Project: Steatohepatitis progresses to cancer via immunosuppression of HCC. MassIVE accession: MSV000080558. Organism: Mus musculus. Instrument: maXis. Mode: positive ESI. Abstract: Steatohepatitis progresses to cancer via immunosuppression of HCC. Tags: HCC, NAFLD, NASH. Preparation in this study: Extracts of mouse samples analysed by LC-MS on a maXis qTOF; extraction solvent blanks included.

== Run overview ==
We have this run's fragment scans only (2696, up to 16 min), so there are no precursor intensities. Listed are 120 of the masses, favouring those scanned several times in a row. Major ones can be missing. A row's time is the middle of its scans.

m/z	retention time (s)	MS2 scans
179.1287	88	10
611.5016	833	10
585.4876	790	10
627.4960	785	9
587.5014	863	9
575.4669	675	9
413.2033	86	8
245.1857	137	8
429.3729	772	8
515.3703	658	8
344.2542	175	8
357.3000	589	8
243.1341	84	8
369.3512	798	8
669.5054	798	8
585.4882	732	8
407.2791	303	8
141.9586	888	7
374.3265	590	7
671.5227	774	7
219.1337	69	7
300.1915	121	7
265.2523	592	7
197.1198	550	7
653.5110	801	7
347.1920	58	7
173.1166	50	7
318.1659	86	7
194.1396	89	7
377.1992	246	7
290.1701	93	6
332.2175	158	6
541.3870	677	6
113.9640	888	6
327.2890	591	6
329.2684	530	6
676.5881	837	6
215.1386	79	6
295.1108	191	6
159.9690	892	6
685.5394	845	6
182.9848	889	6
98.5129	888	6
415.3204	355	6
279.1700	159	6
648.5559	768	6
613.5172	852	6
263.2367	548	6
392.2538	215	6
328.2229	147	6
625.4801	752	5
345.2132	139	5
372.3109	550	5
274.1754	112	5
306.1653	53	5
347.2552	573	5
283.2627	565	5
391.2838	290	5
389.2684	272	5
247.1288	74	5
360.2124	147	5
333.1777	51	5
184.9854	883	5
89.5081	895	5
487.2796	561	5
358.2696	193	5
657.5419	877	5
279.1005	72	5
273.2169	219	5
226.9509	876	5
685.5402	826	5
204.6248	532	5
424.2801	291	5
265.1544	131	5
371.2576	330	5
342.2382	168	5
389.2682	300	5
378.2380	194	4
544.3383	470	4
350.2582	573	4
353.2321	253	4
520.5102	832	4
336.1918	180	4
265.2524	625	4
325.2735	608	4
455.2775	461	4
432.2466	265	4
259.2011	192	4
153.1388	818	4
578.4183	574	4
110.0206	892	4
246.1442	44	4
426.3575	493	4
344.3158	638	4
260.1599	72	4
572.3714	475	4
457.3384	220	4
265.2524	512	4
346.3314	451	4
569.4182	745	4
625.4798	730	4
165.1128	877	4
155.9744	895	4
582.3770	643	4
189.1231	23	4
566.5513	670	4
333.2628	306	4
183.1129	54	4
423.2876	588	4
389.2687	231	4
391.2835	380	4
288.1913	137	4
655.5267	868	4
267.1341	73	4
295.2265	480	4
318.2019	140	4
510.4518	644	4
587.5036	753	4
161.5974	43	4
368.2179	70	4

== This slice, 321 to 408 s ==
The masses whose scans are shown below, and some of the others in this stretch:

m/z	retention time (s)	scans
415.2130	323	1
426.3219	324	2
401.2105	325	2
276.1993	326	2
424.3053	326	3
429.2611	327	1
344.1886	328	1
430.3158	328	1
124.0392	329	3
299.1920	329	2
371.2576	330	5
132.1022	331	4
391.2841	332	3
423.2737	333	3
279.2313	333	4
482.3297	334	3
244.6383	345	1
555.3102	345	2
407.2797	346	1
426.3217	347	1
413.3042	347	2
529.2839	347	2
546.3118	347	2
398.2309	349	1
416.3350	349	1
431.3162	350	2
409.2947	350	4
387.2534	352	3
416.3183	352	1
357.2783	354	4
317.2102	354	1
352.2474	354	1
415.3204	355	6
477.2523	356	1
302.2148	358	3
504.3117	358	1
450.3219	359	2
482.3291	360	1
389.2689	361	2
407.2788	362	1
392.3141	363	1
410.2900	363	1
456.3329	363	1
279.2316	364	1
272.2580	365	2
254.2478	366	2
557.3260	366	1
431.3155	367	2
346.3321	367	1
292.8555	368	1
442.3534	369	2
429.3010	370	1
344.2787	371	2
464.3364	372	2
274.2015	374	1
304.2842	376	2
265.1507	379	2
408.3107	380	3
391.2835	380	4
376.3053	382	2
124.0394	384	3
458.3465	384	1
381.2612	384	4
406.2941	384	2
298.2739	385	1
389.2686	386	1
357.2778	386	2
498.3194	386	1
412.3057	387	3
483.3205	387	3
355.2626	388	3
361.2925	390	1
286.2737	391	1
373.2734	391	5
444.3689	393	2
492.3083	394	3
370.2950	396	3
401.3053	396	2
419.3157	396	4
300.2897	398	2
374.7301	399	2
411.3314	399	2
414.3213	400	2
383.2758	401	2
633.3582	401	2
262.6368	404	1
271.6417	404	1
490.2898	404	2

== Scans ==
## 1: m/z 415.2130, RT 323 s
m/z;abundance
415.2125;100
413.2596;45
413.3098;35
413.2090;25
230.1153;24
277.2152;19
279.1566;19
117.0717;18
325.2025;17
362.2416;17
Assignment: No confident formula. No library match.

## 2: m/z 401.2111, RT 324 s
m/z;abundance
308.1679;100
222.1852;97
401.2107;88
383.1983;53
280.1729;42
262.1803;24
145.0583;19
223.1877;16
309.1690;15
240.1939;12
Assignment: Likely formula C19H32N2O5S ([M+H]+, ion C19H33N2O5S+). Confidence 0.79.
Peak assignments:
222.1852: C14H24NO+
262.1803: C16H24NO2+
280.1729: C16H26NOS+
308.1679: C17H26NO2S+
401.2107: C19H33N2O5S+ precursor

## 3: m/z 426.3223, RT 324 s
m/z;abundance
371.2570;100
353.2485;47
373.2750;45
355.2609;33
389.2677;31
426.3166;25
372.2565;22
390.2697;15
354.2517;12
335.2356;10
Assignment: Tentative composition C24H44NO5+. This scan alone may not settle the call. Much of the strong signal is not assigned to this ion.

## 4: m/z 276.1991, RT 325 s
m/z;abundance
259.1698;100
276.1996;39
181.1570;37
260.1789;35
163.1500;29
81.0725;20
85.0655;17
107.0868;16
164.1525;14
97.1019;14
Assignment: Small ions: 97.1019 C7H13+, 85.0655 C5H9O+. No confident formula. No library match.

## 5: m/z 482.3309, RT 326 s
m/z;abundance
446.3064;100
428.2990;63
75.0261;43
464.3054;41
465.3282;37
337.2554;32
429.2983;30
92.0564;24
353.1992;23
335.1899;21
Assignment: Losses from the precursor: 3 H2O to 428.2990. No confident formula. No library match.

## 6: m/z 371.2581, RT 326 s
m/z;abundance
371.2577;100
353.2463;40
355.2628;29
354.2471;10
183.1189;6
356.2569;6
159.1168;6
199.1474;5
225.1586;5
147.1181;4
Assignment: Likely formula C24H38O5 ([M+H-2H2O]+, ion C24H35O3+).

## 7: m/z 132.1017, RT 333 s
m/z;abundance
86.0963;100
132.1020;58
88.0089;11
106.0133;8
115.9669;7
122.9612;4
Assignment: Likely formula C6H13NO2 ([M+H]+, ion C6H14NO2+). Confidence 0.97. Class: Carboxylic acids and derivatives.
Possible structures for C6H13NO2 [M+H]+ (probability):
Isoleucine, CCC(C)C(N)C(=O)O: 0.27
Leucine, CC(C)CC(N)C(=O)O: 0.04
none of these: 0.69
Peak assignments:
86.0963: C5H12N+
132.1020: C6H14NO2+ precursor

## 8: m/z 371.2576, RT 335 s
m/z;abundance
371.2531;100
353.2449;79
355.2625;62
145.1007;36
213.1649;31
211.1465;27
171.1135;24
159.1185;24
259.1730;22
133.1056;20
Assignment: Small ions: 145.1007 C11H13+. No confident formula. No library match.

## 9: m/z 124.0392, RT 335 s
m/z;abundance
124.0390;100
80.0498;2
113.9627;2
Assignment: Likely nicotinic acid, O=C(O)c1cccnc1 or a close isomer (C6H5NO2, [M+H]+). Confidence 0.70. Class: Pyridines and derivatives.
Possible structures for C6H5NO2 [M+H]+ (probability):
nicotinic acid, O=C(O)c1cccnc1: 0.40
Isonicotinic acid, O=C(O)c1ccncc1: 0.08
none of these: 0.52
Peak assignments:
80.0498: C5H6N+
124.0390: C6H6NO2+ precursor

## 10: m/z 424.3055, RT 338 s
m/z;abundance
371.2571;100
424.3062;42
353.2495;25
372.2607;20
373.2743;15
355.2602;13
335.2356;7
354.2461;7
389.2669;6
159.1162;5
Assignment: Appears at about the same time as scan 6, and together they fit one molecule, C24H38O5, as [M+H-2H2O]+ there and [M+NH4]+ here. Likely 3-Dehydrocholic acid, CC(CCC(=O)O)C1CCC2C3C(O)CC4CC(=O)CCC4(C)C3CC(O)C12C or a close isomer (C24H38O5, [M+NH4]+). Confidence 0.84. Class: Steroids and steroid derivatives.
Possible structures for C24H38O5 [M+NH4]+ (probability):
3-Dehydrocholic acid, CC(CCC(=O)O)C1CCC2C3C(O)CC4CC(=O)CCC4(C)C3CC(O)C12C: 0.37
none of these: 0.63
Peak assignments:
159.1162: C12H15+
371.2571: C24H35O3+
424.3062: C24H42NO5+ precursor

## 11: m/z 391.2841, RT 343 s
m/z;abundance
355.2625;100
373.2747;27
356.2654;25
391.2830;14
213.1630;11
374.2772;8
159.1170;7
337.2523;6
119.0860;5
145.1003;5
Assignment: Ion formula C24H39O4+; adduct and structure open. Confidence 1.00. Class: Steroids and steroid derivatives.
Peak assignments:
119.0860: C9H11+
145.1003: C11H13+
159.1170: C12H15+
337.2523: C24H33O+
355.2625: C24H35O2+
373.2747: C24H37O3+
391.2830: C24H39O4+ precursor

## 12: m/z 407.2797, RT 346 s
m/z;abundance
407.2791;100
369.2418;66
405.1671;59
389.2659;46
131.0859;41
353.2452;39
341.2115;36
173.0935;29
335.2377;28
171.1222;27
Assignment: Ion formula C24H39O5+; adduct and structure open.

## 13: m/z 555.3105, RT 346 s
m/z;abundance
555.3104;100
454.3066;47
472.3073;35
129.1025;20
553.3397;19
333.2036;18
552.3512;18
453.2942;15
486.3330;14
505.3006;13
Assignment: Small ions: 129.1025 C6H13N2O+. No confident formula. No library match.

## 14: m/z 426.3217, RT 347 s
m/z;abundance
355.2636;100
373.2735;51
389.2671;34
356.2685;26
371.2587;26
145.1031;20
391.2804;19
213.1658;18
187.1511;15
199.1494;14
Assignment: [M+NH4]+ of C24H40O5; a weak lead is cholic acid, CC(CCC(=O)O)C1CCC2C3C(O)CC4CC(O)CCC4(C)C3CC(O)C12C or something close to it.

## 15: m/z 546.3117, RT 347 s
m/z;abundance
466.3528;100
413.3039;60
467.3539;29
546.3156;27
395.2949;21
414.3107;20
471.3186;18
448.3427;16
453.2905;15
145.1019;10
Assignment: Small ions: 145.1019 C11H13+. No confident formula. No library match.

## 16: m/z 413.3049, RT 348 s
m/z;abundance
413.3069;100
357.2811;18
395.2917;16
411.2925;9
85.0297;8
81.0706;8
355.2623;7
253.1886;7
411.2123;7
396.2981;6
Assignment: Ion formula C27H41O3+; adduct and structure open.

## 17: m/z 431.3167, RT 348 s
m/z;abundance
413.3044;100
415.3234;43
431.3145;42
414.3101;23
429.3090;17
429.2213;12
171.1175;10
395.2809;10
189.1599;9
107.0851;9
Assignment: Tentative composition C27H43O4+. Confidence 0.53.
Peak assignments:
107.0851: C8H11+
171.1175: C13H15+
413.3044: C27H41O3+
431.3145: C27H43O4+ precursor

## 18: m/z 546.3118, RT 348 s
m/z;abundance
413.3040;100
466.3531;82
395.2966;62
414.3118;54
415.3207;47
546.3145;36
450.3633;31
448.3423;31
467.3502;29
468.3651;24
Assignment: Tentative composition C27H48NO8S+. Another ion of the same compound would help confirm this.

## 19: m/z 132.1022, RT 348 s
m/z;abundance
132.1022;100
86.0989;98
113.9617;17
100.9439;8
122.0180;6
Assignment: Tentative composition C6H14NO2+. This scan alone may not settle the call.

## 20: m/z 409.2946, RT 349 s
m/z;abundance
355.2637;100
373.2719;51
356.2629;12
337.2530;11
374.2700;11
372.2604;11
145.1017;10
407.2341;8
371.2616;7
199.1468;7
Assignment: Comes out with scan 14, and together they fit one molecule, C24H40O5, as [M+NH4]+ there and [M+H]+ here. So this ion is probably C24H41O5+.
Possible structures for C24H40O5 [M+H]+ (probability):
Muricholic acid, CC(CCC(=O)O)C1CCC2C3C(O)C(O)C4CC(O)CCC4(C)C3CCC12C: 0.18
cholic acid, CC(CCC(=O)O)C1CCC2C3C(O)CC4CC(O)CCC4(C)C3CC(O)C12C: 0.05
1beta,3alpha,7alpha-Trihydroxy-5beta-cholan-24-oic Acid, CC(CCC(=O)O)C1CCC2C3C(O)CC4CC(O)CC(O)C4(C)C3CCC12C: 0.03
none of these: 0.74
Peak assignments:
145.1017: C11H13+
337.2530: C24H33O+
355.2637: C24H35O2+

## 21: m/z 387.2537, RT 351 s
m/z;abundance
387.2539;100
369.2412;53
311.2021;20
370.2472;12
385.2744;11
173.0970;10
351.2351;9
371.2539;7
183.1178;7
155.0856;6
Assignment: Ion formula C24H35O4+; adduct and structure open. Confidence 1.00.
Peak assignments:
155.0856: C12H11+
173.0970: C12H13O+
183.1178: C14H15+
311.2021: C21H27O2+
369.2412: C24H33O3+
387.2539: C24H35O4+ precursor

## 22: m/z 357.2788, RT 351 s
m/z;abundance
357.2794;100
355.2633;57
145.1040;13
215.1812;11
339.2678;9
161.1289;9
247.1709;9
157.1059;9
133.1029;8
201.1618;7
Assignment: Ion formula C24H37O2+; adduct and structure open.

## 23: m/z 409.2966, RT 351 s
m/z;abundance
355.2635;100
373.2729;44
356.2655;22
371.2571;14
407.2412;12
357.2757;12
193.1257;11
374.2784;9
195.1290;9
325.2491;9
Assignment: Elutes with scan 14, and together they fit one molecule, C24H40O5, as [M+NH4]+ there and [M+H]+ here. So this ion is probably C24H41O5+.
Possible structures for C24H40O5 [M+H]+ (probability):
Muricholic acid, CC(CCC(=O)O)C1CCC2C3C(O)C(O)C4CC(O)CCC4(C)C3CCC12C: 0.07
1,3,12-Trihydroxycholan-24-oic acid, CC(CCC(=O)O)C1CCC2C3CCC4CC(O)CC(O)C4(C)C3CC(O)C12C: 0.03
cholic acid, CC(CCC(=O)O)C1CCC2C3C(O)CC4CC(O)CCC4(C)C3CC(O)C12C: 0.03
none of these: 0.87
Peak assignments:
355.2635: C24H35O2+
373.2729: C24H37O3+

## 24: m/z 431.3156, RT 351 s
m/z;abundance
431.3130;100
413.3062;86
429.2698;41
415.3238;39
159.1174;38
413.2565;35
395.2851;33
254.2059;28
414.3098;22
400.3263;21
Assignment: Losses from the precursor: H2O to 413.3062. Small ions: 159.1174 C12H15+. No confident formula. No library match.

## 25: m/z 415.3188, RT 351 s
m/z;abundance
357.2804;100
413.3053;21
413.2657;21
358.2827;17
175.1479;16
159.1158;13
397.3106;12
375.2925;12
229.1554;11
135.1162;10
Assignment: Ion formula C27H43O3+; adduct and structure open. This scan alone may not settle the call. Confidence 0.95.
Peak assignments:
135.1162: C10H15+
175.1479: C13H19+
357.2804: C24H37O2+
397.3106: C27H41O2+

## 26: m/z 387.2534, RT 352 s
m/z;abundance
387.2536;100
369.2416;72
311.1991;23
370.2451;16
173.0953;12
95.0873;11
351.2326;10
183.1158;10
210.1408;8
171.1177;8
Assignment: Ion formula C24H35O4+; adduct and structure open. This scan alone may not settle the call. Confidence 0.96.
Peak assignments:
171.1177: C13H15+
173.0953: C12H13O+
210.1408: C16H18+•
351.2326: C24H31O2+
369.2416: C24H33O3+
387.2536: C24H35O4+ precursor

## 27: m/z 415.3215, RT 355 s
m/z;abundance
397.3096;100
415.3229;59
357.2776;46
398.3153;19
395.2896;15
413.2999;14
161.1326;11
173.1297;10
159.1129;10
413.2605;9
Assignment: Ion formula C27H43O3+; adduct and structure open. This scan alone may not settle the call. Confidence 0.97.
Peak assignments:
161.1326: C12H17+
357.2776: C24H37O2+
397.3096: C27H41O2+
415.3229: C27H43O3+ precursor

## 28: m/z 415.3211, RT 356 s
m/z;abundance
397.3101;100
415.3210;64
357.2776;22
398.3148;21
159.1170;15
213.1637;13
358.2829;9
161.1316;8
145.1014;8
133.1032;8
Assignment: Ion formula C27H43O3+; adduct and structure open. Confidence 1.00. Class: Steroids and steroid derivatives.
Peak assignments:
145.1014: C11H13+
159.1170: C12H15+
213.1637: C16H21+
357.2776: C24H37O2+
397.3101: C27H41O2+

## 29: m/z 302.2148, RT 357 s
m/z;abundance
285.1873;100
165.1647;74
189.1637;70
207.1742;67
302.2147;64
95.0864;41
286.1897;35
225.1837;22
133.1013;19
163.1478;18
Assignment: Ion formula C16H32NO2S+; adduct and structure open. Confidence 0.97.
Peak assignments:
95.0864: C7H11+
133.1013: C10H13+
163.1478: C12H19+
165.1647: C12H21+
189.1637: C14H21+
207.1742: C14H23O+
285.1873: C16H29O2S+
302.2147: C16H32NO2S+ precursor

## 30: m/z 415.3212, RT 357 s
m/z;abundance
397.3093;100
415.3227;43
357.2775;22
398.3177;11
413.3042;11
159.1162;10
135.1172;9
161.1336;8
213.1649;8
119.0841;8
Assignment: Ion formula C27H43O3+; adduct and structure open. Confidence 1.00. Class: Steroids and steroid derivatives.
Peak assignments:
135.1172: C10H15+
159.1162: C12H15+
161.1336: C12H17+
213.1649: C16H21+
397.3093: C27H41O2+
398.3177: C27H42O2+•
415.3227: C27H43O3+ precursor

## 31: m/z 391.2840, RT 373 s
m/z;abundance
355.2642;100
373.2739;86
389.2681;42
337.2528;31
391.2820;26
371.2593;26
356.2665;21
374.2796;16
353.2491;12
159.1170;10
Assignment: Ion formula C24H39O4+; adduct and structure open. Confidence 1.00. Class: Steroids and steroid derivatives.
Peak assignments:
159.1170: C12H15+
337.2528: C24H33O+
355.2642: C24H35O2+
373.2739: C24H37O3+
391.2820: C24H39O4+ precursor

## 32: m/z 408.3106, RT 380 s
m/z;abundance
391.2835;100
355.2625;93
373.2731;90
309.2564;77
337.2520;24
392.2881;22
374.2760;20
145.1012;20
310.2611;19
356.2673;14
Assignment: Tentatively 12-Ketolithocholic acid, CC(CCC(=O)O)C1CCC2C3CCC4CC(O)CCC4(C)C3CC(=O)C12C (C24H38O4, [M+NH4]+). Confidence 0.57. Class: Steroids and steroid derivatives.
Possible structures for C24H38O4 [M+NH4]+ (probability):
12-Ketolithocholic acid, CC(CCC(=O)O)C1CCC2C3CCC4CC(O)CCC4(C)C3CC(=O)C12C: 0.57
7beta-Hydroxy-12-oxo-5beta-cholan-24-oic Acid, CC(CCC(=O)O)C1CCC2C3C(O)CC4CCCCC4(C)C3CC(=O)C12C: 0.07
3a,7k-chenodeoxy-cholic-acid, CC(CCC(=O)O)C1CCC2C3C(=O)CC4CC(O)CCC4(C)C3CCC12C: 0.06
none of these: 0.30
Peak assignments:
145.1012: C11H13+
337.2520: C24H33O+
355.2625: C24H35O2+
373.2731: C24H37O3+
391.2835: C24H39O4+

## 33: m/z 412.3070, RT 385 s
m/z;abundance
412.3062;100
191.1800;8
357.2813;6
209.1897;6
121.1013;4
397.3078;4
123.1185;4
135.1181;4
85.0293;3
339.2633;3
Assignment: acylcarnitine; CAR 16:2;O; C23H41NO5; [M+H]+. Only the carbons, unsaturation and extra oxygens of the chain are known.
Peak assignments:
85.0293: C4H5O2+
121.1013: C9H13+
191.1800: C14H23+
209.1897: C14H25O+
412.3062: C23H42NO5+ precursor

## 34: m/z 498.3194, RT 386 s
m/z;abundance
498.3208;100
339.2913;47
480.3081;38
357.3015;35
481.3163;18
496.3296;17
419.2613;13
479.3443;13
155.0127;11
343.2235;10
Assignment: Losses from the precursor: C2H8NO4P to 357.3015. Ranked ion formulas (unconfirmed): C23H49NO8P+ 0.83. The first would be C23H48NO8P as [M+H]+. Under C23H49NO8P+: assigned ions: 480.3081 C23H47NO7P+, 357.3015 C21H41O4+, 343.2235 C15H36O6P+, 339.2913 C21H39O3+. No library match.

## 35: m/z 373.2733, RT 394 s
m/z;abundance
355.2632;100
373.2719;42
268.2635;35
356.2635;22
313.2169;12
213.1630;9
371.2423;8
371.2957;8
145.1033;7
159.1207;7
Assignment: Ion formula C24H37O3+; adduct and structure open. Confidence 1.00. Class: Steroids and steroid derivatives.
Peak assignments:
213.1630: C16H21+
313.2169: C21H29O2+
355.2632: C24H35O2+
373.2719: C24H37O3+ precursor

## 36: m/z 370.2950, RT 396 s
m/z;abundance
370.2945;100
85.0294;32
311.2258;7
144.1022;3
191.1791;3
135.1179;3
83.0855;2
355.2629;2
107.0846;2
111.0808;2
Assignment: Ion formula C21H40NO4+; adduct and structure open. Confidence 0.97. Class: Fatty Acyls.
Peak assignments:
83.0855: C6H11+
85.0294: C4H5O2+
111.0808: C7H11O+
135.1179: C10H15+
144.1022: C7H14NO2+
191.1791: C14H23+
370.2945: C21H40NO4+ precursor

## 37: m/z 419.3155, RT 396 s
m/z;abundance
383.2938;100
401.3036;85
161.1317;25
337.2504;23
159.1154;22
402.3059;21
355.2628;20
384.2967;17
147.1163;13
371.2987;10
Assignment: Likely formula C26H42O4 ([M+H]+, ion C26H43O4+). Confidence 0.91. Class: Steroids and steroid derivatives.
Peak assignments:
147.1163: C11H15+
161.1317: C12H17+
355.2628: C24H35O2+
383.2938: C26H39O2+
401.3036: C26H41O3+

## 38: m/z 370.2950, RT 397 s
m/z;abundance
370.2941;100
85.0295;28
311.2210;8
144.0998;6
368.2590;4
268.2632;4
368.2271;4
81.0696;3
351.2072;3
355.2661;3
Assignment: Ion formula C21H40NO4+; adduct and structure open. Confidence 0.97.
Peak assignments:
81.0696: C6H9+
85.0295: C4H5O2+
268.2632: C17H34NO+
311.2210: C18H31O4+
370.2941: C21H40NO4+ precursor

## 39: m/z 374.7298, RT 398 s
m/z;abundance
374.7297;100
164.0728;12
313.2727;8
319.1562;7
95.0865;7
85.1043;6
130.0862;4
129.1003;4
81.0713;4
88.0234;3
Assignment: Small ions: 130.0862 C6H12NO2+. No confident formula. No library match.

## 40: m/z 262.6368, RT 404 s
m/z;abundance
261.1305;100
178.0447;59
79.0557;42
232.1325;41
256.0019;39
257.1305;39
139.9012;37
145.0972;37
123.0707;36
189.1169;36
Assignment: No confident formula. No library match.

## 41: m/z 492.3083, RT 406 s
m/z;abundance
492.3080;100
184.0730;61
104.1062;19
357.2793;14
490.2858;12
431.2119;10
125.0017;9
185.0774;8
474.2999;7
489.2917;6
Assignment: Lipid: LPC 16:2 (C24H46NO7P, [M+H]+). Double-bond position and branching are not determined.
Peak assignments:
104.1062: C5H14NO+
184.0730: C5H15NO4P+
474.2999: C24H45NO6P+
492.3080: C24H47NO7P+ precursor

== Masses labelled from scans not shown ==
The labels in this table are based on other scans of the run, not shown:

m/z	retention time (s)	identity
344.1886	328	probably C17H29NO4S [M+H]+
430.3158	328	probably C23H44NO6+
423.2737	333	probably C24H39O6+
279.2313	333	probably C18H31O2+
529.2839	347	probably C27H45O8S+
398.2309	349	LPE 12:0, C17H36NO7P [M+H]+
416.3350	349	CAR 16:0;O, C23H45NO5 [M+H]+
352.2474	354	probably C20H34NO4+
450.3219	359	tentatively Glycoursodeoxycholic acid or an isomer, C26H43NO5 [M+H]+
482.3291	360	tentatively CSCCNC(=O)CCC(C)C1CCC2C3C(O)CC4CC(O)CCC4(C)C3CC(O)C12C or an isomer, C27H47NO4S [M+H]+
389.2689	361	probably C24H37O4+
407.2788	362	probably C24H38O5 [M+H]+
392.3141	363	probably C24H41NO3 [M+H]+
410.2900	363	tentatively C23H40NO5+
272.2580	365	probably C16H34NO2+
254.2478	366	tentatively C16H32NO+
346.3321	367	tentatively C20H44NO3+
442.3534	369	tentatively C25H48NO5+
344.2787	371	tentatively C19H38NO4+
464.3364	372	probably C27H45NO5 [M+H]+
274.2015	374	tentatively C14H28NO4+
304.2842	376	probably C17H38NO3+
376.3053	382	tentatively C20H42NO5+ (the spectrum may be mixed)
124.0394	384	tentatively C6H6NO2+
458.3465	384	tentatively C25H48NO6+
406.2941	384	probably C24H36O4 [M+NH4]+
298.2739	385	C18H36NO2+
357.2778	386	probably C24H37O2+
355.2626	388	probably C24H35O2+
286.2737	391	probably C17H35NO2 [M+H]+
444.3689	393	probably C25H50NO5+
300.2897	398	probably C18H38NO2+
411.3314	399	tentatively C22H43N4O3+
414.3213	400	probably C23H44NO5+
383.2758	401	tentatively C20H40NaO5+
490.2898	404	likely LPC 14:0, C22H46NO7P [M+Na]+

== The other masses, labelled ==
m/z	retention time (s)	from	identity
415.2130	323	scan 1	unassigned
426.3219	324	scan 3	tentatively C24H44NO5+ (the spectrum may be mixed)
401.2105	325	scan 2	probably C19H32N2O5S [M+H]+
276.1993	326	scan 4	unassigned
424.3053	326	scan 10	likely 3-Dehydrocholic acid or an isomer, C24H38O5 [M+NH4]+
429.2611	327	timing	probably [M+Na]+ of the molecule that gives 424.3053 (likely 3-Dehydrocholic acid or an isomer)
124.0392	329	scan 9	likely nicotinic acid or an isomer, C6H5NO2 [M+H]+
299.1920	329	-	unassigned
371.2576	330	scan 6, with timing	probably [M+H-2H2O]+ of the molecule that gives 424.3053 (likely 3-Dehydrocholic acid or an isomer)
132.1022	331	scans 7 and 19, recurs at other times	probably C6H13NO2 [M+H]+ (perhaps background, or a peak's tail)
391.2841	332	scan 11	C24H39O4+
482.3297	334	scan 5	unassigned
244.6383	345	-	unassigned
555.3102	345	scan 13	unassigned
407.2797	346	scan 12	probably C24H39O5+
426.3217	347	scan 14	tentatively cholic acid or an isomer, C24H40O5 [M+NH4]+
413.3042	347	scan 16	probably C27H41O3+
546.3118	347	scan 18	tentatively C27H48NO8S+
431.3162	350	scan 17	tentatively C27H43O4+
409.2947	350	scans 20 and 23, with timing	probably [M+H]+ of the molecule that gives 426.3217 (tentatively cholic acid or an isomer)
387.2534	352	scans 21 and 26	C24H35O4+
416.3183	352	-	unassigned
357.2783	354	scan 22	probably C24H37O2+
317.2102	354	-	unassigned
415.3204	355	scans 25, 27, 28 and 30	probably C27H43O3+
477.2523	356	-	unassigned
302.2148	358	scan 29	C16H32NO2S+
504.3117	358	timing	probably [M+Na]+ of the molecule that gives 482.3291 (C27H47NO4S)
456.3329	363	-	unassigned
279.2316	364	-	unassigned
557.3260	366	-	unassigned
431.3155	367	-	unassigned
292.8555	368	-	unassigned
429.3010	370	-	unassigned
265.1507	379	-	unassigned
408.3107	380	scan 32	tentatively 12-Ketolithocholic acid, C24H38O4 [M+NH4]+
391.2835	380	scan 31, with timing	probably [M+H]+ of the molecule that gives 408.3107 (tentatively 12-Ketolithocholic acid)
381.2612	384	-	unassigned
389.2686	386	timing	probably [M+H]+ of the molecule that gives 406.2941 (C24H36O4)
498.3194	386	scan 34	unassigned
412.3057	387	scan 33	CAR 16:2;O, C23H41NO5 [M+H]+
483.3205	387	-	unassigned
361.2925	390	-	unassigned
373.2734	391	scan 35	C24H37O3+
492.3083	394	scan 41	LPC 16:2, C24H46NO7P [M+H]+
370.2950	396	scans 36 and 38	C21H40NO4+
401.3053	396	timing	probably [M+H-H2O]+ of the molecule that gives 419.3157 (C26H42O4)
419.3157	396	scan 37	probably C26H42O4 [M+H]+
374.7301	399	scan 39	unassigned
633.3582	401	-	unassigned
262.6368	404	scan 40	unassigned
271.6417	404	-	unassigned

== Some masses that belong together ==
- At 326 s, 3 masses probably come from one molecule, likely 3-Dehydrocholic acid or an isomer (C24H38O5): 424.3053 [M+NH4]+, 429.2611 [M+Na]+ and 371.2576 [M+H-2H2O]+.
- At 347 s, 2 masses probably come from one molecule, tentatively cholic acid or an isomer (C24H40O5): 426.3217 [M+NH4]+ and 409.2947 [M+H]+.
- At 360 s, 2 masses probably come from one molecule, tentatively CSCCNC(=O)CCC(C)C1CCC2C3C(O)CC4CC(O)CCC4(C)C3CC(O)C12C or an isomer (C27H47NO4S): 482.3291 [M+H]+ and 504.3117 [M+Na]+.
- At 380 s, 2 masses probably come from one molecule, tentatively 12-Ketolithocholic acid (C24H38O4): 408.3107 [M+NH4]+ and 391.2835 [M+H]+.
- At 384 s, 2 masses probably come from one molecule, C24H36O4: 406.2941 [M+NH4]+ and 389.2686 [M+H]+.
- At 396 s, 2 masses probably come from one molecule, C26H42O4: 419.3157 [M+H]+ and 401.3053 [M+H-H2O]+.